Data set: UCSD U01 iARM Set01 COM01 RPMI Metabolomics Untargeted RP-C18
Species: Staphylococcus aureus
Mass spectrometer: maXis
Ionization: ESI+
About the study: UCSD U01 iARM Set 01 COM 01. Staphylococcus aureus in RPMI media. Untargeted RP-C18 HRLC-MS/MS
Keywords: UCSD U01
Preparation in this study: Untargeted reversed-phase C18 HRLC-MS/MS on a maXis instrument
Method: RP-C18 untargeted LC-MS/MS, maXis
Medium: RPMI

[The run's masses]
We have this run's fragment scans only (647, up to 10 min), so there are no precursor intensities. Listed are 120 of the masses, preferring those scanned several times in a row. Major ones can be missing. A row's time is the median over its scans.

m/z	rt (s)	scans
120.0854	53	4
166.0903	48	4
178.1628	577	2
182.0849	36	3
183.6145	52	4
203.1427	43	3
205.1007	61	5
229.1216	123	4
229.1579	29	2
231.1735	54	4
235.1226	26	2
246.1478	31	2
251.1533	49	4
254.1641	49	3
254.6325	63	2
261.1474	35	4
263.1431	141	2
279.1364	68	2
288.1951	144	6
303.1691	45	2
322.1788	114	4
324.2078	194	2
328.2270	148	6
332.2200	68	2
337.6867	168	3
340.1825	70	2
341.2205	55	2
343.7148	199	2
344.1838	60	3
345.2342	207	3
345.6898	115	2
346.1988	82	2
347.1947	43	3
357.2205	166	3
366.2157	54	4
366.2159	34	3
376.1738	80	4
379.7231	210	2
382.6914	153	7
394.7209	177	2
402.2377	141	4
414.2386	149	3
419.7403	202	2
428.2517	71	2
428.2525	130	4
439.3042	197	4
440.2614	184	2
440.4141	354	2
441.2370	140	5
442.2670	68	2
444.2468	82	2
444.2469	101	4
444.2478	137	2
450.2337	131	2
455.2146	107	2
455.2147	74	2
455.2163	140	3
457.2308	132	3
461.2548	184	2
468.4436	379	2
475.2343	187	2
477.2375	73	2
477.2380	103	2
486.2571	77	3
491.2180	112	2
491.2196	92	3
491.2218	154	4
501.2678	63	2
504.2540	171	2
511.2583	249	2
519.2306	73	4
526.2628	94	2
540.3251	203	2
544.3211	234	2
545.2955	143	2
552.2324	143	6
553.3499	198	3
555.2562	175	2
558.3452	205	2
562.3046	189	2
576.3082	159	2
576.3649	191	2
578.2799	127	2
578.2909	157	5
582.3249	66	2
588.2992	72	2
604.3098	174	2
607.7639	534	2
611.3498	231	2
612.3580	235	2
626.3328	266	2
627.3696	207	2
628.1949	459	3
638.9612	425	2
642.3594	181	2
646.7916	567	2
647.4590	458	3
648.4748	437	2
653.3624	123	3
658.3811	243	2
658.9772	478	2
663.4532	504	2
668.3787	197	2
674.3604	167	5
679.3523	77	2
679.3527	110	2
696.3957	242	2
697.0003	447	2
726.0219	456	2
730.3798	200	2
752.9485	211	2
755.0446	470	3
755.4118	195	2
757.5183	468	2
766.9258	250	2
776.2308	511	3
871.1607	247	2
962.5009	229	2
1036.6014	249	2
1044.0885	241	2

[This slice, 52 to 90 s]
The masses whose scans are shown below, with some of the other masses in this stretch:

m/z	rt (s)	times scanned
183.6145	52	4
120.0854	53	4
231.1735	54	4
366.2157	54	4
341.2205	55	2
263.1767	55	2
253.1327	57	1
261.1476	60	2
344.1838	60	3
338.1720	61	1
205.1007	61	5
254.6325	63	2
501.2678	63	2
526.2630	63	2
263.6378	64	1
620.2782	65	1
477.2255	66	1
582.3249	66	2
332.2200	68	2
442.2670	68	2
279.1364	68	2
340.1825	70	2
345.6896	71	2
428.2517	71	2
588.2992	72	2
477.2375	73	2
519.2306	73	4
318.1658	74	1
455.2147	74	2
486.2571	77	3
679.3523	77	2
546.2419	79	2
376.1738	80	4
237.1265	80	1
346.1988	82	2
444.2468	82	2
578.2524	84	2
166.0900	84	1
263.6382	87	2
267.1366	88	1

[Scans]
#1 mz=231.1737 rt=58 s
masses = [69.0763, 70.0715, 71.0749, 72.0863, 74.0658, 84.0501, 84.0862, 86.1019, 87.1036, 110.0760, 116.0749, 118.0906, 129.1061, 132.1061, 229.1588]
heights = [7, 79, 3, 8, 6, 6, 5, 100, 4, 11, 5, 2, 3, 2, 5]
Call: Tentative composition C11H23N2O3+. The call may need more than this one scan. Some main peaks are unassigned, so the spectrum may be mixed.

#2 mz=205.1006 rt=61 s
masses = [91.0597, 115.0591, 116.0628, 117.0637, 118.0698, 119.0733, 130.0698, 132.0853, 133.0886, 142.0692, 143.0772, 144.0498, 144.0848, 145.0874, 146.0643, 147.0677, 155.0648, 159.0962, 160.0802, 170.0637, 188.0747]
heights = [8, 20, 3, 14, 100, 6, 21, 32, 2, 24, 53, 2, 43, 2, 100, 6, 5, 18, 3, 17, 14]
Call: C11H13N2O2+; most likely C11H12N2O2 as [M+H]+. No structure assigned. Some main peaks are unassigned, so the spectrum may be mixed.

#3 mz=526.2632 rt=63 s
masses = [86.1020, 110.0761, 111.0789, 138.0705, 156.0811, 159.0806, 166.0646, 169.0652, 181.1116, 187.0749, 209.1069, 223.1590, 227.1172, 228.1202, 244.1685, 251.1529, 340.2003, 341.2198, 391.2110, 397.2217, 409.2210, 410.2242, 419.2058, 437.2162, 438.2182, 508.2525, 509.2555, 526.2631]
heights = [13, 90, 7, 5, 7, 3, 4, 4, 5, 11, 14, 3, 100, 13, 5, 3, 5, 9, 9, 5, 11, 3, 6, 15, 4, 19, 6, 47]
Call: [M+H]+ of C22H35N7O8; a weak lead is CC(C)CC(NC(=O)CNC(=O)C(N)CCC(=O)O)C(=O)NC(Cc1cnc[nH]1)C(=O)NC(C)C(=O)O or something close to it. (p = 0.51). Likely class: Polypeptides. A better scan would help confirm this.
Peaks: 156.0811 = C11H10N+; 166.0646 = C12H8N+; 169.0652 = C12H9O+; 209.1069 = C14H13N2+; 227.1172 = C14H15N2O+; 409.2210 = C18H29N6O5+; 419.2058 = C19H27N6O5+; 437.2162 = C19H29N6O6+ (loss of C3H7NO2); 508.2525 = C22H34N7O7+ (loss of H2O); 526.2631 = C22H36N7O8+ precursor
Possible structures for C22H35N7O8 [M+H]+ (probability): CC(C)CC(NC(=O)CNC(=O)C(N)CCC(=O)O)C(=O)NC(Cc1cnc[nH]1)C(=O)NC(C)C(=O)O 20%; something else 80%

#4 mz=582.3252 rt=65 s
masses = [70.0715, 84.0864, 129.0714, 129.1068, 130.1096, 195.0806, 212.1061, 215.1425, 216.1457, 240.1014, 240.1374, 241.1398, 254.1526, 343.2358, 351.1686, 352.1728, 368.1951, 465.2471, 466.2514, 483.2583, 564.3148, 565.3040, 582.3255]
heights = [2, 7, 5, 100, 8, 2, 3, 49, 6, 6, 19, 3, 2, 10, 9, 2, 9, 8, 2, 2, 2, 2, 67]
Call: C26H44N7O8+; most likely C26H43N7O8 as [M+H]+. No structure assigned.

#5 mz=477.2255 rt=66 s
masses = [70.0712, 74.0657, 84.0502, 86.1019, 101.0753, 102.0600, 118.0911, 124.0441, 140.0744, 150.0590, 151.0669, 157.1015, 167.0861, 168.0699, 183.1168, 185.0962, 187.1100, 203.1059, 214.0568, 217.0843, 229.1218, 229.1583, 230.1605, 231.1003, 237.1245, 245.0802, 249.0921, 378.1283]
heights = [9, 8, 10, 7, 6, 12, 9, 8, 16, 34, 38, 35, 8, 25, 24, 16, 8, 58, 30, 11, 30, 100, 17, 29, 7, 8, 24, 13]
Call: C19H33N4O10+; most likely C19H32N4O10 as [M+H]+. No structure assigned. A better scan would help confirm this. (p = 0.72).
Peaks: 157.1015 = C12H13+; 167.0861 = C13H11+; 183.1168 = C14H15+; 185.0962 = C13H13O+; 203.1059 = C13H15O2+; 214.0568 = C5H12NO8+; 229.1218 = C15H17O2+; 229.1583 = C16H21O+; 237.1245 = C12H17N2O3+; 249.0921 = C17H13O2+; 378.1283 = C17H20N3O7+
Possible structures for C19H32N4O10 [M+H]+ (probability): CC(C)C(NC(=O)C(CCC(=O)O)NC(=O)C(CCC(=O)O)NC(=O)C(N)C(C)O)C(=O)O (in silico) 10%; something else 90%

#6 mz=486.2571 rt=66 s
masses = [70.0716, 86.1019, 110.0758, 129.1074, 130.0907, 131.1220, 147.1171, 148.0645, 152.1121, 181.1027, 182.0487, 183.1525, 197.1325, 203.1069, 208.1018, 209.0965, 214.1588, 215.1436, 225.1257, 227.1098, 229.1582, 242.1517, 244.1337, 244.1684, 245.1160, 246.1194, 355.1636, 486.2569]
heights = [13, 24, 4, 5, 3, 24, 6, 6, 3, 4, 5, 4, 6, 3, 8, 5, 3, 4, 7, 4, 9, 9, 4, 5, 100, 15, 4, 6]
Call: Tentative composition C21H36N5O8+. (p = 0.54).
Peaks: 147.1171 = C11H15+; 181.1027 = C14H13+; 197.1325 = C15H17+; 209.0965 = C15H13O+; 215.1436 = C15H19O+; 229.1582 = C16H21O+; 486.2569 = C21H36N5O8+ precursor

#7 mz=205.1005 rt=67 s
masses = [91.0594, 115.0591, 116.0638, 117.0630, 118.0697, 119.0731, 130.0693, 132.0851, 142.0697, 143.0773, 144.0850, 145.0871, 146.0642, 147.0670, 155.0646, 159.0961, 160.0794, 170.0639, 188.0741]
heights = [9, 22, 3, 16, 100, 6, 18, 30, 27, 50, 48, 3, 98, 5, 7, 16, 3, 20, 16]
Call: C11H13N2O2+; most likely C11H12N2O2 as [M+H]+. No structure assigned. Some main peaks are unassigned, so the spectrum may be mixed.

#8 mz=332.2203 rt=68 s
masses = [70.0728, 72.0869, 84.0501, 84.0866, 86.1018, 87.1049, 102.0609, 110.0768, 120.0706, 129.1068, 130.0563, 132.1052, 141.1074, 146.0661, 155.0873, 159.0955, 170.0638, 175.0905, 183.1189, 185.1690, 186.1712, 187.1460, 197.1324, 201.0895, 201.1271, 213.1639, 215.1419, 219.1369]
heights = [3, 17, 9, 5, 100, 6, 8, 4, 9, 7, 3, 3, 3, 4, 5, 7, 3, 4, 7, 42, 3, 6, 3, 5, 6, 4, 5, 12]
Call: Tentative composition C15H30N3O5+. Some main peaks are unassigned, so the spectrum may be mixed.

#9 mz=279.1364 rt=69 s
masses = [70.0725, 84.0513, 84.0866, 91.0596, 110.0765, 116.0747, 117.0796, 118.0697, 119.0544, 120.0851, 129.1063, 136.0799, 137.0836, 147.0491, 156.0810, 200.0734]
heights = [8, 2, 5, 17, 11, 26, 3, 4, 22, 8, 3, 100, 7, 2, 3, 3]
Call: Composition C14H19N2O4+; not identified further. A better scan would help confirm this. Some main peaks are unassigned, so the spectrum may be mixed.

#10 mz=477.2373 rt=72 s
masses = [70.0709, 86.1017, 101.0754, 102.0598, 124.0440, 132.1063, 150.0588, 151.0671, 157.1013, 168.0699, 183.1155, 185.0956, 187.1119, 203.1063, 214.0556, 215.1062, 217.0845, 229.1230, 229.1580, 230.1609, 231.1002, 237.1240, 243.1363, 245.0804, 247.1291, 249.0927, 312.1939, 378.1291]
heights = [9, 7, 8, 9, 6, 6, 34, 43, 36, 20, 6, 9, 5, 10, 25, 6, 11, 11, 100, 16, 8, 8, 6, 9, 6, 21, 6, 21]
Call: C20H37N4O7S+; most likely C20H36N4O7S as [M+H]+. No structure assigned. (p = 0.86). Likely class: Polypeptides.
Peaks: 124.0440 = C3H10NO2S+; 150.0588 = C5H12NO2S+; 157.1013 = C12H13+; 168.0699 = C5H14NO3S+; 183.1155 = C14H15+; 185.0956 = C13H13O+; 187.1119 = C13H15O+; 203.1063 = C13H15O2+; 215.1062 = C14H15O2+; 229.1230 = C15H17O2+; 229.1580 = C16H21O+; 237.1240 = C12H17N2O3+
Possible structures for C20H36N4O7S [M+H]+ (probability): CCC(C)C(NC(=O)C1CCCN1C(=O)C(CCS(C)=O)NC(=O)C(N)C(C)O)C(=O)O (in silico) 8%; CC(C)CC(NC(=O)C1CCCN1C(=O)C(CCS(C)=O)NC(=O)C(N)C(C)O)C(=O)O (in silico) 3%; something else 89%

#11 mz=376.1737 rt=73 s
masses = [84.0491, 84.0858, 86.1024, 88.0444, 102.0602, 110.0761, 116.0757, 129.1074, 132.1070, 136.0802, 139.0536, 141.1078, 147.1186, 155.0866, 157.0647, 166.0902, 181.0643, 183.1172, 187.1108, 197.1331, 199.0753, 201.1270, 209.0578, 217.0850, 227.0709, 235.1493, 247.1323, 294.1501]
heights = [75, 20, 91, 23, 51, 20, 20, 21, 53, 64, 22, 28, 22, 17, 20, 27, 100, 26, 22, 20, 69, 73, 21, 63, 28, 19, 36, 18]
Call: Neutral losses: C5H7NO3 to 247.1323. No confident formula. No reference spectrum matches.

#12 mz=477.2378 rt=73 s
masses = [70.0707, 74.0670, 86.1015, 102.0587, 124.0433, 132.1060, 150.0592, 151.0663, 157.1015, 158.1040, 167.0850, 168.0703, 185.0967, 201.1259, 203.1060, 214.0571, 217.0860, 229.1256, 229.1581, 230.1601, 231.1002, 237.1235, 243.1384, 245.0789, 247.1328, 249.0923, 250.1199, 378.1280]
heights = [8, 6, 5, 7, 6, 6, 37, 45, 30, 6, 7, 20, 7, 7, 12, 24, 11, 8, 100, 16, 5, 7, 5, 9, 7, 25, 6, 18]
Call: C20H37N4O7S+; most likely C20H36N4O7S as [M+H]+. No structure assigned. (p = 0.86). Likely class: Polypeptides.
Peaks: 124.0433 = C3H10NO2S+; 150.0592 = C5H12NO2S+; 157.1015 = C12H13+; 168.0703 = C5H14NO3S+; 185.0967 = C13H13O+; 203.1060 = C13H15O2+; 217.0860 = C13H13O3+; 229.1256 = C12H21O2S+; 229.1581 = C16H21O+; 237.1235 = C12H17N2O3+; 243.1384 = C16H19O2+; 247.1328 = C15H19O3+
Possible structures for C20H36N4O7S [M+H]+ (probability): CCC(C)C(NC(=O)C1CCCN1C(=O)C(CCS(C)=O)NC(=O)C(N)C(C)O)C(=O)O (in silico) 8%; CC(C)CC(NC(=O)C1CCCN1C(=O)C(CCS(C)=O)NC(=O)C(N)C(C)O)C(=O)O (in silico) 3%; something else 89%

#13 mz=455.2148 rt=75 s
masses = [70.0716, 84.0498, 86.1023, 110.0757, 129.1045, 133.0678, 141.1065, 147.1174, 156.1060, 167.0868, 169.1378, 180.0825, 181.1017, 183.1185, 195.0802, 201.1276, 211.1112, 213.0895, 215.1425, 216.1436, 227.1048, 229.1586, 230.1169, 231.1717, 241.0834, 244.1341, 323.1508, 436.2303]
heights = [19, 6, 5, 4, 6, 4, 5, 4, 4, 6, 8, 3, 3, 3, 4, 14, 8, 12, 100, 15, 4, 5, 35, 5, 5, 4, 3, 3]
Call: C20H31N4O8+; most likely C20H30N4O8 as [M+H]+. No structure assigned. (p = 0.90). Likely class: Polypeptides. A better scan would help confirm this.
Peaks: 167.0868 = C13H11+; 195.0802 = C14H11O+; 201.1276 = C14H17O+; 211.1112 = C15H15O+; 215.1425 = C15H19O+; 229.1586 = C16H21O+; 230.1169 = C14H16NO2+; 231.1717 = C11H23N2O3+; 241.0834 = C10H13N2O5+; 244.1341 = C15H18NO2+
Possible structures for C20H30N4O8 [M+H]+ (probability): CC(C)C(NC(=O)C1CCCN1C(=O)C(CCC(=O)O)NC(=O)C1CCC(=O)N1)C(=O)O (in silico) 18%; something else 82%

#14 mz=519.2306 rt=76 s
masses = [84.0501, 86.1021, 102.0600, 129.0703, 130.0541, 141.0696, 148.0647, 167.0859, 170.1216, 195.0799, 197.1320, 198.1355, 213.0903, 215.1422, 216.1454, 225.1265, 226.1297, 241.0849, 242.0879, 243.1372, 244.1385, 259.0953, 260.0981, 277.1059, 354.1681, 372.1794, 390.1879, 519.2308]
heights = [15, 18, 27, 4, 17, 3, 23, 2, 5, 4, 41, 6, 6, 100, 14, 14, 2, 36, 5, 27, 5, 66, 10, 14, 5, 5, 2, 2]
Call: C21H35N4O11+; most likely C21H34N4O11 as [M+H]+. No structure assigned. (p = 0.93). Likely class: Polypeptides. A better scan would help confirm this.
Peaks: 195.0799 = C14H11O+; 197.1320 = C15H17+; 213.0903 = C14H13O2+; 215.1422 = C15H19O+; 225.1265 = C16H17O+; 241.0849 = C15H13O3+; 243.1372 = C16H19O2+; 354.1681 = C16H24N3O6+; 519.2308 = C21H35N4O11+ precursor
Possible structures for C21H34N4O11 [M+H]+ (probability): CC(C)CC(NC(=O)C(N)CCC(=O)O)C(=O)NC(CCC(=O)O)C(=O)NC(CCC(=O)O)C(=O)O (in silico) 13%; something else 87%

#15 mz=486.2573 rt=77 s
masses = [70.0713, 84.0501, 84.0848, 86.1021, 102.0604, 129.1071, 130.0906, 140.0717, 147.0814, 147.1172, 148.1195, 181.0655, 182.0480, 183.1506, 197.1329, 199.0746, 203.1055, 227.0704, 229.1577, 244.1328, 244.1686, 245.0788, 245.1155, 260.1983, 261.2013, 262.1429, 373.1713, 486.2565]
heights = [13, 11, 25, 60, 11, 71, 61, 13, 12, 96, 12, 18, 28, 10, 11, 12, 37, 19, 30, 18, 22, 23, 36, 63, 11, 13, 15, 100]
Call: Tentative composition C21H36N5O8+. (p = 0.78).
Peaks: 140.0717 = C7H10NO2+; 147.0814 = C10H11O+; 147.1172 = C11H15+; 181.0655 = C13H9O+; 183.1506 = C10H19N2O+; 197.1329 = C15H17+; 199.0746 = C13H11O2+; 227.0704 = C14H11O3+; 229.1577 = C16H21O+; 244.1328 = C15H18NO2+; 244.1686 = C16H22NO+; 260.1983 = C12H26N3O3+; 373.1713 = C15H25N4O7+; 486.2565 = C21H36N5O8+ precursor

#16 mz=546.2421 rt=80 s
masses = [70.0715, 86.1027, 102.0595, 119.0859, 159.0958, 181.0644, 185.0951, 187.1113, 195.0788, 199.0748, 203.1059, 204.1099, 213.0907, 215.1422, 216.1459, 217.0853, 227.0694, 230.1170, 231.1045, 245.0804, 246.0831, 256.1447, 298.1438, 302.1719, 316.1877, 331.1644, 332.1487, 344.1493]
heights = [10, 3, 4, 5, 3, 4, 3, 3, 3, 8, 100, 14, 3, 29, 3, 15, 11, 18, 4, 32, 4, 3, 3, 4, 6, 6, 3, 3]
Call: C22H36N5O11+; most likely C22H35N5O11 as [M+H]+. No structure assigned. (p = 0.89).
Peaks: 119.0859 = C9H11+; 199.0748 = C13H11O2+; 203.1059 = C13H15O2+; 215.1422 = C15H19O+; 217.0853 = C13H13O3+; 227.0694 = C14H11O3+; 230.1170 = C14H16NO2+
Possible structures for C22H35N5O11 [M+H]+ (probability): CC(C)C(NC(=O)C(CCC(=O)O)NC(=O)C(N)CC(=O)O)C(=O)N1CCCC1C(=O)NC(CO)C(=O)O (in silico) 13%; CC(C)C(NC(=O)C(CC(=O)O)NC(=O)C(N)CCC(=O)O)C(=O)N1CCCC1C(=O)NC(CO)C(=O)O (in silico) 4%; something else 83%

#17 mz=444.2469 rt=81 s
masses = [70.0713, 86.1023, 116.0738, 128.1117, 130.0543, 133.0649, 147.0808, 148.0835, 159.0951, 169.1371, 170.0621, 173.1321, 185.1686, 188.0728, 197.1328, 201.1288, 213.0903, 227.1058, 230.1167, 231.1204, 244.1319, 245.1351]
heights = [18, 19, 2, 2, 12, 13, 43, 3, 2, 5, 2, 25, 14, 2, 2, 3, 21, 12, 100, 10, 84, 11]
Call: C19H34N5O7+; most likely C19H33N5O7 as [M+H]+. No structure assigned. A better scan would help confirm this. (p = 0.76).
Peaks: 133.0649 = C9H9O+; 147.0808 = C10H11O+; 173.1321 = C13H17+; 213.0903 = C14H13O2+; 227.1058 = C15H15O2+; 230.1167 = C14H16NO2+

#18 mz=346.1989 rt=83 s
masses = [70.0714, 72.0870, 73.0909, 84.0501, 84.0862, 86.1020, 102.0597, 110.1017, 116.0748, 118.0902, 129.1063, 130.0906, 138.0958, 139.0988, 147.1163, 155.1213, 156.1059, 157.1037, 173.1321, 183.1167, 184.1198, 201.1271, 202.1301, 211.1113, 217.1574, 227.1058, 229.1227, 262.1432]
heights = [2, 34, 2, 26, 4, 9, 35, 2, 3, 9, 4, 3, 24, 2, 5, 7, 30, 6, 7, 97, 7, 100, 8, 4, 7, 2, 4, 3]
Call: Tentative composition C15H28N3O6+. The call may need more than this one scan. (p = 0.64).
Peaks: 147.1163 = C11H15+; 173.1321 = C13H17+; 183.1167 = C14H15+; 201.1271 = C14H17O+
Possible structures for C15H27N3O6 [M+H]+ (probability): Leu-Val-Asp, CC(C)CC(N)C(=O)NC(C(=O)NC(CC(=O)O)C(=O)O)C(C)C 21%; Ile-Val-Asp, CCC(C)C(N)C(=O)NC(C(=O)NC(CC(=O)O)C(=O)O)C(C)C 5%; something else 74%

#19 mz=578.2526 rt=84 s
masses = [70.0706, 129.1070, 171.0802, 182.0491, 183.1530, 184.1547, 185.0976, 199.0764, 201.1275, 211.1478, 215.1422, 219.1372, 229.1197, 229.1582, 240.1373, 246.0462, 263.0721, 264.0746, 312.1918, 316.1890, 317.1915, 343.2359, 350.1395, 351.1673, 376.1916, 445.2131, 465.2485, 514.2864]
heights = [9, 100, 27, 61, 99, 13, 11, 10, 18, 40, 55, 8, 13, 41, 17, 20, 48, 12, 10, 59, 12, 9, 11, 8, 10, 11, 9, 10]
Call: C23H40N5O10S+; most likely C23H39N5O10S as [M+H]+. No structure assigned. (p = 0.93). Likely class: Polypeptides.
Peaks: 171.0802 = C12H11O+; 185.0976 = C13H13O+; 201.1275 = C14H17O+; 211.1478 = C16H19+; 215.1422 = C15H19O+; 219.1372 = C14H19O2+; 229.1197 = C10H17N2O4+; 229.1582 = C16H21O+; 312.1918 = C15H26N3O4+; 465.2485 = C20H37N2O10+; 514.2864 = C23H40N5O8+ (loss of O2S)

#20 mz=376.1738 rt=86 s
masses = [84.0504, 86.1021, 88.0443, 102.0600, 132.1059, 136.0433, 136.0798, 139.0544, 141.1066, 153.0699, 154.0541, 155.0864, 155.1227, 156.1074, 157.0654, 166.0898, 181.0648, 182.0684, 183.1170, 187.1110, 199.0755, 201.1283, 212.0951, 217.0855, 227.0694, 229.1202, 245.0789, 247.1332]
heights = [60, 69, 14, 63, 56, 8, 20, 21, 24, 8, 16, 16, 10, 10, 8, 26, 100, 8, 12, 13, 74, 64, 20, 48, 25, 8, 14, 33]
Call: Neutral losses: C5H7NO3 to 247.1332. No confident formula. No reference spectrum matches.

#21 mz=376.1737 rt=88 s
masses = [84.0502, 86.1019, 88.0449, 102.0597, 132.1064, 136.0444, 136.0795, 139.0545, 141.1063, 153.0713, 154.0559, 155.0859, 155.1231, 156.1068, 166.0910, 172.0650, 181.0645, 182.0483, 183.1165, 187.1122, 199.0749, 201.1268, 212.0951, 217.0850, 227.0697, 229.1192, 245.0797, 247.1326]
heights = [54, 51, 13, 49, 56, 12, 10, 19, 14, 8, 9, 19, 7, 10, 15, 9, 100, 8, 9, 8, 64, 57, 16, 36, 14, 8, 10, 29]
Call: Neutral losses: C5H7NO3 to 247.1326. No confident formula. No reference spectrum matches.

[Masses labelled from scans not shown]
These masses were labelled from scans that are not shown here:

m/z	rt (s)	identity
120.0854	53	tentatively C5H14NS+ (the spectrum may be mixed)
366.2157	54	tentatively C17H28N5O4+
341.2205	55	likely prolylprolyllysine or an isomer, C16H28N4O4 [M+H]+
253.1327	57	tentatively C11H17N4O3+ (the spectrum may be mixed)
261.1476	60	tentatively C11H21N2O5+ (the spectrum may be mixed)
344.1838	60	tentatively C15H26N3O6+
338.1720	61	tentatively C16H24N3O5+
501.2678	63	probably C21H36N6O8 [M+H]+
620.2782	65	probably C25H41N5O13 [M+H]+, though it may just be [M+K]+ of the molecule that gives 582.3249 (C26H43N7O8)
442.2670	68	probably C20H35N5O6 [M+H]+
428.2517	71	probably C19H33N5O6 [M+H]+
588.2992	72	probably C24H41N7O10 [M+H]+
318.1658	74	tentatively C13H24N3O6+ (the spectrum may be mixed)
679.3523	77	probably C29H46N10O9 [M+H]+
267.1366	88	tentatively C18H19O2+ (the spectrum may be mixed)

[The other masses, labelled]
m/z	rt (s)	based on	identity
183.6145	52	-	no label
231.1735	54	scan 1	tentatively C11H23N2O3+ (the spectrum may be mixed)
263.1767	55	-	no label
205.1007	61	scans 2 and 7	probably C11H12N2O2 [M+H]+ (the spectrum may be mixed)
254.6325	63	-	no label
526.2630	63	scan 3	tentatively CC(C)CC(NC(=O)CNC(=O)C(N)CCC(=O)O)C(=O)NC(Cc1cnc[nH]1)C(=O)NC(C)C(=O)O or an isomer, C22H35N7O8 [M+H]+
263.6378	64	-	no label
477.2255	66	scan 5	probably C19H32N4O10 [M+H]+
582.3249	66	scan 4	probably C26H43N7O8 [M+H]+
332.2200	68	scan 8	tentatively C15H30N3O5+ (the spectrum may be mixed)
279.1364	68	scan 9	probably C14H19N2O4+ (the spectrum may be mixed)
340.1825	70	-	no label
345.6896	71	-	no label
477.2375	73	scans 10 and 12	probably C20H36N4O7S [M+H]+
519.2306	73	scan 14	probably C21H34N4O11 [M+H]+
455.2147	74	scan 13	probably C20H30N4O8 [M+H]+
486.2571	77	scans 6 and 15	tentatively C21H36N5O8+
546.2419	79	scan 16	probably C22H35N5O11 [M+H]+
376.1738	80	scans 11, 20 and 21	no label
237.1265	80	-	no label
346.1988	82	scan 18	tentatively C15H28N3O6+
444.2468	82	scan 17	probably C19H33N5O7 [M+H]+
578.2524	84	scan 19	probably C23H39N5O10S [M+H]+
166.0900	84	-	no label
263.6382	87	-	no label